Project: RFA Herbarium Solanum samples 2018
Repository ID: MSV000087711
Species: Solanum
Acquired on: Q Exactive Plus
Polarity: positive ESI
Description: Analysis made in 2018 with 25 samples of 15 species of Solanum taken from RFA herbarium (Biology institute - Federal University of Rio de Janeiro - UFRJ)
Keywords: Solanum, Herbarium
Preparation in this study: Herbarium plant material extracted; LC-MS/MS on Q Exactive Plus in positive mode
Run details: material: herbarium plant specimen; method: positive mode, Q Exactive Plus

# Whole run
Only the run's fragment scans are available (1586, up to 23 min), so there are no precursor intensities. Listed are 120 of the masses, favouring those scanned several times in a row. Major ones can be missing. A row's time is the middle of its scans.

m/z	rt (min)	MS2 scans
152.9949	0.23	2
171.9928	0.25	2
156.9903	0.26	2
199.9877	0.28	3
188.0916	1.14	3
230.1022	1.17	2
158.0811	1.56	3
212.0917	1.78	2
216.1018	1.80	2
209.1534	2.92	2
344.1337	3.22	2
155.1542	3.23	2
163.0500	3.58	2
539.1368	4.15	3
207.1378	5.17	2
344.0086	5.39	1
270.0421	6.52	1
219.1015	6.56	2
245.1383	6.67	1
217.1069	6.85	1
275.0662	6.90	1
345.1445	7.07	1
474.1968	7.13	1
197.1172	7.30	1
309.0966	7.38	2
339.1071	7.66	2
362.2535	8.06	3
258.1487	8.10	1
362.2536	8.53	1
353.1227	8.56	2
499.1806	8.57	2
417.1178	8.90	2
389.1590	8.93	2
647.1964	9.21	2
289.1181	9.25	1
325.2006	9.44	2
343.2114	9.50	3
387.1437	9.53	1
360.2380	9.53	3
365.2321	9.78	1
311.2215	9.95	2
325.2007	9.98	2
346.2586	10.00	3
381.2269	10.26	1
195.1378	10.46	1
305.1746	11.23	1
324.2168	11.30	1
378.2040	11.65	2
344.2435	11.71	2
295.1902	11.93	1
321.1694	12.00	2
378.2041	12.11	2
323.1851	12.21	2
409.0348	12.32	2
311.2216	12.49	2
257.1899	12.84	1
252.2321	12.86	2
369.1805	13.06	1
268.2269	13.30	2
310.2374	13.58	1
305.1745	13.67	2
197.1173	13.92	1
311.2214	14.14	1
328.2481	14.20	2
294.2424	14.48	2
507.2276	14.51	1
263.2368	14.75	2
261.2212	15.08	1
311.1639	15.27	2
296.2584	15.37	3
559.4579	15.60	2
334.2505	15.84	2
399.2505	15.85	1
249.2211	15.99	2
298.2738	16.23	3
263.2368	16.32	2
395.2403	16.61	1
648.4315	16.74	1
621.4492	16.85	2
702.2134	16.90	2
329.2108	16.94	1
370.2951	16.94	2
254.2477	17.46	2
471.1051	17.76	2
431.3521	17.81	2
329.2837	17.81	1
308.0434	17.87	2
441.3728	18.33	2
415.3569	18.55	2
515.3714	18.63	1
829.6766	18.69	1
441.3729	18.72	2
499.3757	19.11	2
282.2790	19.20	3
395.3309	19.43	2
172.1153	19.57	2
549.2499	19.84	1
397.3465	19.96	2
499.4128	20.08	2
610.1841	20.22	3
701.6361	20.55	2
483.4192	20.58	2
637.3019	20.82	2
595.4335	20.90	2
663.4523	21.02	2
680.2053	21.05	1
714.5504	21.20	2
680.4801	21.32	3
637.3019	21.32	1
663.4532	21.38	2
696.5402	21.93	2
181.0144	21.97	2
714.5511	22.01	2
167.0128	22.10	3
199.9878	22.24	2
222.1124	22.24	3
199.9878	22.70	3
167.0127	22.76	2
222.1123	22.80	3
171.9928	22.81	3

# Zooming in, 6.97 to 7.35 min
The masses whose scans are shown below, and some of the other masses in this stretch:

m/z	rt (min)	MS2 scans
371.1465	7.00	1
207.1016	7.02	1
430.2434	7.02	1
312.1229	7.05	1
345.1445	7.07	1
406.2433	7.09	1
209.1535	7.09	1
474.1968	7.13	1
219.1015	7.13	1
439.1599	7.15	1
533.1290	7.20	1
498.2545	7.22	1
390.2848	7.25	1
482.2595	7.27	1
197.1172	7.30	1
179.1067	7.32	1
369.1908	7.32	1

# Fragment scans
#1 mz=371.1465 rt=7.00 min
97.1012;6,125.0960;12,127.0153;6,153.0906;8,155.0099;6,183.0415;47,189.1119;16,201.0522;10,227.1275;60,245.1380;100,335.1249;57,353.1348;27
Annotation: Ion formula probably C19H24NaO6+.
Peaks:
- 97.1012 C7H13+
- 125.0960 C8H13O+
- 127.0153 C7H4NaO+
- 153.0906 C9H13O2+
- 183.0415 C10H8NaO2+ loss of C9H16O4
- 189.1119 C9H17O4+ loss of C10H7NaO2
- 201.0522 C10H10NaO3+ loss of C9H14O3
- 227.1275 C12H19O4+ loss of C7H5NaO2
- 245.1380 C12H21O5+ loss of C7H3NaO

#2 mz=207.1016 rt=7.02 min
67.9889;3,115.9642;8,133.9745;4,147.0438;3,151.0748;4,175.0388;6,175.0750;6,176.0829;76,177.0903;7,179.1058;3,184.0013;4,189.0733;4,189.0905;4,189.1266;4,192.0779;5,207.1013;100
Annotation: The ion is C12H15O3+.
Peaks:
- 147.0438 C9H7O2+ loss of C3H8O
- 151.0748 C9H11O2+ loss of C3H4O
- 175.0750 C11H11O2+ loss of CH4O
- 176.0829 C11H12O2+•
- 177.0903 C11H13O2+ loss of CH2O
- 179.1058 C11H15O2+ loss of CO
- 189.0905 C12H13O2+ loss of H2O
- 207.1013 C12H15O3+ (precursor)

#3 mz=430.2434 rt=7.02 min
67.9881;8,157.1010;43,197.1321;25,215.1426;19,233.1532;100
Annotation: Likely formula C21H32O8 ([M+NH4]+, ion C21H36NO8+).
Peaks:
- 157.1010 C12H13+
- 197.1321 C15H17+
- 215.1426 C15H19O+
- 233.1532 C15H21O2+ loss of C6H15NO6

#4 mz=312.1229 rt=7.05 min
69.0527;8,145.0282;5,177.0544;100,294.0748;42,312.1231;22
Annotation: Ion formula probably C18H18NO4+. This ion alone may not settle the call.
Peaks:
- 145.0282 C9H5O2+ loss of C9H13NO2
- 177.0544 C10H9O3+ loss of C8H9NO
- 312.1231 C18H18NO4+ (precursor)

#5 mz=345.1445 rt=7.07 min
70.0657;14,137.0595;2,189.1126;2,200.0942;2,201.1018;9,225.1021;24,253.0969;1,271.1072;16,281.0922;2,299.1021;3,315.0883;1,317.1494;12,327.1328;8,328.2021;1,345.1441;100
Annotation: Ion formula probably C18H21N2O5+.
Peaks:
- 70.0657 C4H8N+
- 137.0595 C8H9O2+
- 201.1018 C12H13N2O+ loss of C6H8O4
- 225.1021 C14H13N2O+ loss of C4H8O4
- 253.0969 C15H13N2O2+ loss of C3H8O3
- 271.1072 C15H15N2O3+ loss of C3H6O2
- 281.0922 C16H13N2O3+
- 299.1021 C16H15N2O4+ loss of C2H6O
- 317.1494 C17H21N2O4+ loss of CO
- 345.1441 C18H21N2O5+ (precursor)

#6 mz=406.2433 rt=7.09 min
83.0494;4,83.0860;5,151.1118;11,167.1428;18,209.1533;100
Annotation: Likely formula C19H32O8 ([M+NH4]+, ion C19H36NO8+).
Peaks:
- 83.0494 C5H7O+
- 83.0860 C6H11+
- 151.1118 C10H15O+
- 167.1428 C11H19O+
- 209.1533 C13H21O2+ loss of C6H15NO6

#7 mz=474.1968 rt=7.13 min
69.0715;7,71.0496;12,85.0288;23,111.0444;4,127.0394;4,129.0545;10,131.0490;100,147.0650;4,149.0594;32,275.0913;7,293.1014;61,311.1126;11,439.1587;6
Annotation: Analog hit: Teucardoside | CC1=CC(=O)C2(OC3OC(C)C(O)C(O)C3O)C=COC(OC3OC(CO)C(O)C(O)C3O)C12 | [M+NH4]+ | delta -34.0055 | -H2O2. Likely C21H28O11, observed as [M+NH4]+. Likely change: H2O2 fewer. The formula is firmer than the structure.
Peaks:
- 71.0496 C4H7O+
- 85.0288 C4H5O2+
- 111.0444 C6H7O2+
- 127.0394 C6H7O3+
- 129.0545 C6H9O3+
- 131.0490 C9H7O+
- 147.0650 C6H11O4+
- 149.0594 C9H9O2+
- 293.1014 C15H17O6+ loss of C6H15NO5
- 311.1126 C15H19O7+ loss of C6H13NO4

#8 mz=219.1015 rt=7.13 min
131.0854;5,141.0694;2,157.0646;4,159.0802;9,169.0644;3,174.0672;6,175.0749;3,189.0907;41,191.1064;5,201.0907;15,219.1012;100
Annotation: The ion is C13H15O3+.
Peaks:
- 131.0854 C10H11+ loss of C3H4O3
- 141.0694 C11H9+ loss of C2H6O3
- 157.0646 C11H9O+ loss of C2H6O2
- 159.0802 C11H11O+ loss of C2H4O2
- 169.0644 C12H9O+
- 174.0672 C11H10O2+•
- 175.0749 C11H11O2+ loss of C2H4O
- 189.0907 C12H13O2+ loss of CH2O
- 191.1064 C12H15O2+ loss of CO
- 201.0907 C13H13O2+ loss of H2O
- 219.1012 C13H15O3+ (precursor)

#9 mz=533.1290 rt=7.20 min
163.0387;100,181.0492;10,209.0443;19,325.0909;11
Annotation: Likely formula C25H24O13 ([M+H]+, ion C25H25O13+).
Peaks:
- 163.0387 C9H7O3+
- 181.0492 C9H9O4+
- 209.0443 C10H9O5+
- 325.0909 C15H17O8+

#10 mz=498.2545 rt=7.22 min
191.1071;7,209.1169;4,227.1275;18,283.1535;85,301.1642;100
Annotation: Likely formula C21H36O12 ([M+NH4]+, ion C21H40NO12+).
Peaks:
- 191.1071 C12H15O2+
- 209.1169 C12H17O3+
- 227.1275 C12H19O4+
- 301.1642 C15H25O6+ loss of C6H15NO6

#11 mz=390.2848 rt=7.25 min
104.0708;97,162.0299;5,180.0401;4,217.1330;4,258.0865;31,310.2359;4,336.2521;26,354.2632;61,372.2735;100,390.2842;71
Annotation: Ion formula probably C20H40NO6+.
Candidates for C20H39NO6 [M+H]+, with the chance of each:
- 0.08 sphingofungin B, CCCCCCC(O)CCCCCCC=CC(O)C(O)C(O)C(N)C(=O)O
- 0.06 5-amino-1,2,3,4-tetrahydroxyicosane-6,7-dione, CCCCCCCCCCCCCC(=O)C(=O)C(N)C(O)C(O)C(O)CO
- 0.86 something else
Peaks:
- 104.0708 C4H10NO2+
- 354.2632 C20H36NO4+ loss of 2 H2O
- 372.2735 C20H38NO5+ loss of H2O
- 390.2842 C20H40NO6+ (precursor)

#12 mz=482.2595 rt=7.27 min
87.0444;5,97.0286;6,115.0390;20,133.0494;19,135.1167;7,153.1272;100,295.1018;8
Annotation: Likely formula C21H36O11 ([M+NH4]+, ion C21H40NO11+).
Candidates for C21H36O11 [M+NH4]+, with the chance of each:
- 0.13 C=CC1(C)CCC(C(C)(C)OC2OC(COC3OCC(O)(CO)C3O)C(O)C(O)C2O)O1
- 0.04 CC1(C)C2CCC(O)(COC3OC(COC4OCC(O)(CO)C4O)C(O)C(O)C3O)C1C2
- 0.04 CC1(C)OC2(C)CCC1CC2OC1OC(COC2OCC(O)(CO)C2O)C(O)C(O)C1O
- 0.04 Linalool oxide D 3-[apiosyl-(1->6)-glucoside], C=CC1(C)CCC(OC2OC(COC3OCC(O)(CO)C3O)C(O)C(O)C2O)C(C)(C)O1
- 0.75 something else
Peaks:
- 87.0444 C4H7O2+
- 97.0286 C5H5O2+
- 115.0390 C5H7O3+
- 133.0494 C5H9O4+
- 135.1167 C10H15+
- 153.1272 C10H17O+
- 295.1018 C11H19O9+ loss of C10H21NO2

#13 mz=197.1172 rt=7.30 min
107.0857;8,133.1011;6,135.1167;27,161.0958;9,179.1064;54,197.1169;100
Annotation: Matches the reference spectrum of Loliolide. Formula C11H16O3, ion [M+H]+, structure CC1(C)CC(O)CC2(C)OC(=O)C=C12. Compound class: Organoheterocyclic compounds > Benzofurans.
Peaks:
- 107.0857 C8H11+ loss of C3H6O3
- 133.1011 C10H13+ loss of CH2O2 + H2O
- 135.1167 C10H15+ loss of CH2O3
- 161.0958 C11H13O+ loss of 2 H2O
- 179.1064 C11H15O2+ loss of H2O
- 197.1169 C11H17O3+ (precursor)

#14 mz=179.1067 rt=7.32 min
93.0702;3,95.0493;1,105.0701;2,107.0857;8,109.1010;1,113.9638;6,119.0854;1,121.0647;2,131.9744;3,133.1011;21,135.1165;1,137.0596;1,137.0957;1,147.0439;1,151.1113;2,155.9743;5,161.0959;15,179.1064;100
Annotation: Comes out with scan 13, and the two masses fit one molecule, C11H16O3, as [M+H]+ there and [M+H-H2O]+ here. That would make the ion C11H15O2+.
Peaks:
- 93.0702 C7H9+ loss of C4H6O2
- 95.0493 C6H7O+ loss of C5H8O
- 105.0701 C8H9+ loss of C3H6O2
- 107.0857 C8H11+ loss of C3H4O2
- 109.1010 C8H13+ loss of C3H2O2
- 119.0854 C9H11+ loss of C2H4O2
- 121.0647 C8H9O+ loss of C3H6O
- 133.1011 C10H13+ loss of CH2O2
- 135.1165 C10H15+ loss of CO2
- 137.0596 C8H9O2+ loss of C3H6
- 137.0957 C9H13O+ loss of C2H2O
- 151.1113 C10H15O+ loss of CO
- 161.0959 C11H13O+ loss of H2O
- 179.1064 C11H15O2+ (precursor)

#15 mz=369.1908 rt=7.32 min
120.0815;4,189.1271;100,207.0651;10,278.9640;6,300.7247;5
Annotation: Ion formula probably C19H29O7+.
Peaks:
- 189.1271 C13H17O+ loss of C6H12O6
- 207.0651 C11H11O4+ loss of C8H18O3

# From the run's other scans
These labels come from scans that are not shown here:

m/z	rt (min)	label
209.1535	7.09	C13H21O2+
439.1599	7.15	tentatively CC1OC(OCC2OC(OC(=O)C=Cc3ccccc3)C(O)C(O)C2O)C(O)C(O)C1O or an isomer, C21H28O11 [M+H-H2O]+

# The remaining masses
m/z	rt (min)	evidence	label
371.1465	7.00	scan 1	tentatively C19H24NaO6+
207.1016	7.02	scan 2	C12H15O3+
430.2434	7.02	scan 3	probably C21H32O8 [M+NH4]+
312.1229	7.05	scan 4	tentatively C18H18NO4+
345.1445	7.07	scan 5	tentatively C18H21N2O5+
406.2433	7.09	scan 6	probably C19H32O8 [M+NH4]+
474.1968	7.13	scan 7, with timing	probably [M+NH4]+ of the molecule that gives 439.1599 (C21H28O11)
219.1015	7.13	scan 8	C13H15O3+
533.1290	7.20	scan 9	probably C25H24O13 [M+H]+
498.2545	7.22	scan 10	probably C21H36O12 [M+NH4]+
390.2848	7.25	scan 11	tentatively C20H40NO6+
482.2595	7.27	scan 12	probably C21H36O11 [M+NH4]+
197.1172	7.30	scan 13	putatively Loliolide, C11H16O3 [M+H]+
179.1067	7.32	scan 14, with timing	probably [M+H-H2O]+ of the molecule that gives 197.1172 (putatively Loliolide)
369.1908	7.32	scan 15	tentatively C19H29O7+

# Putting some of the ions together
- At 7.15 min, 2 masses probably come from one molecule, tentatively CC1OC(OCC2OC(OC(=O)C=Cc3ccccc3)C(O)C(O)C2O)C(O)C(O)C1O or an isomer (C21H28O11): 439.1599 [M+H-H2O]+ and 474.1968 [M+NH4]+.
- At 7.30 min, 2 masses probably come from one molecule, putatively Loliolide (C11H16O3): 197.1172 [M+H]+ and 179.1067 [M+H-H2O]+.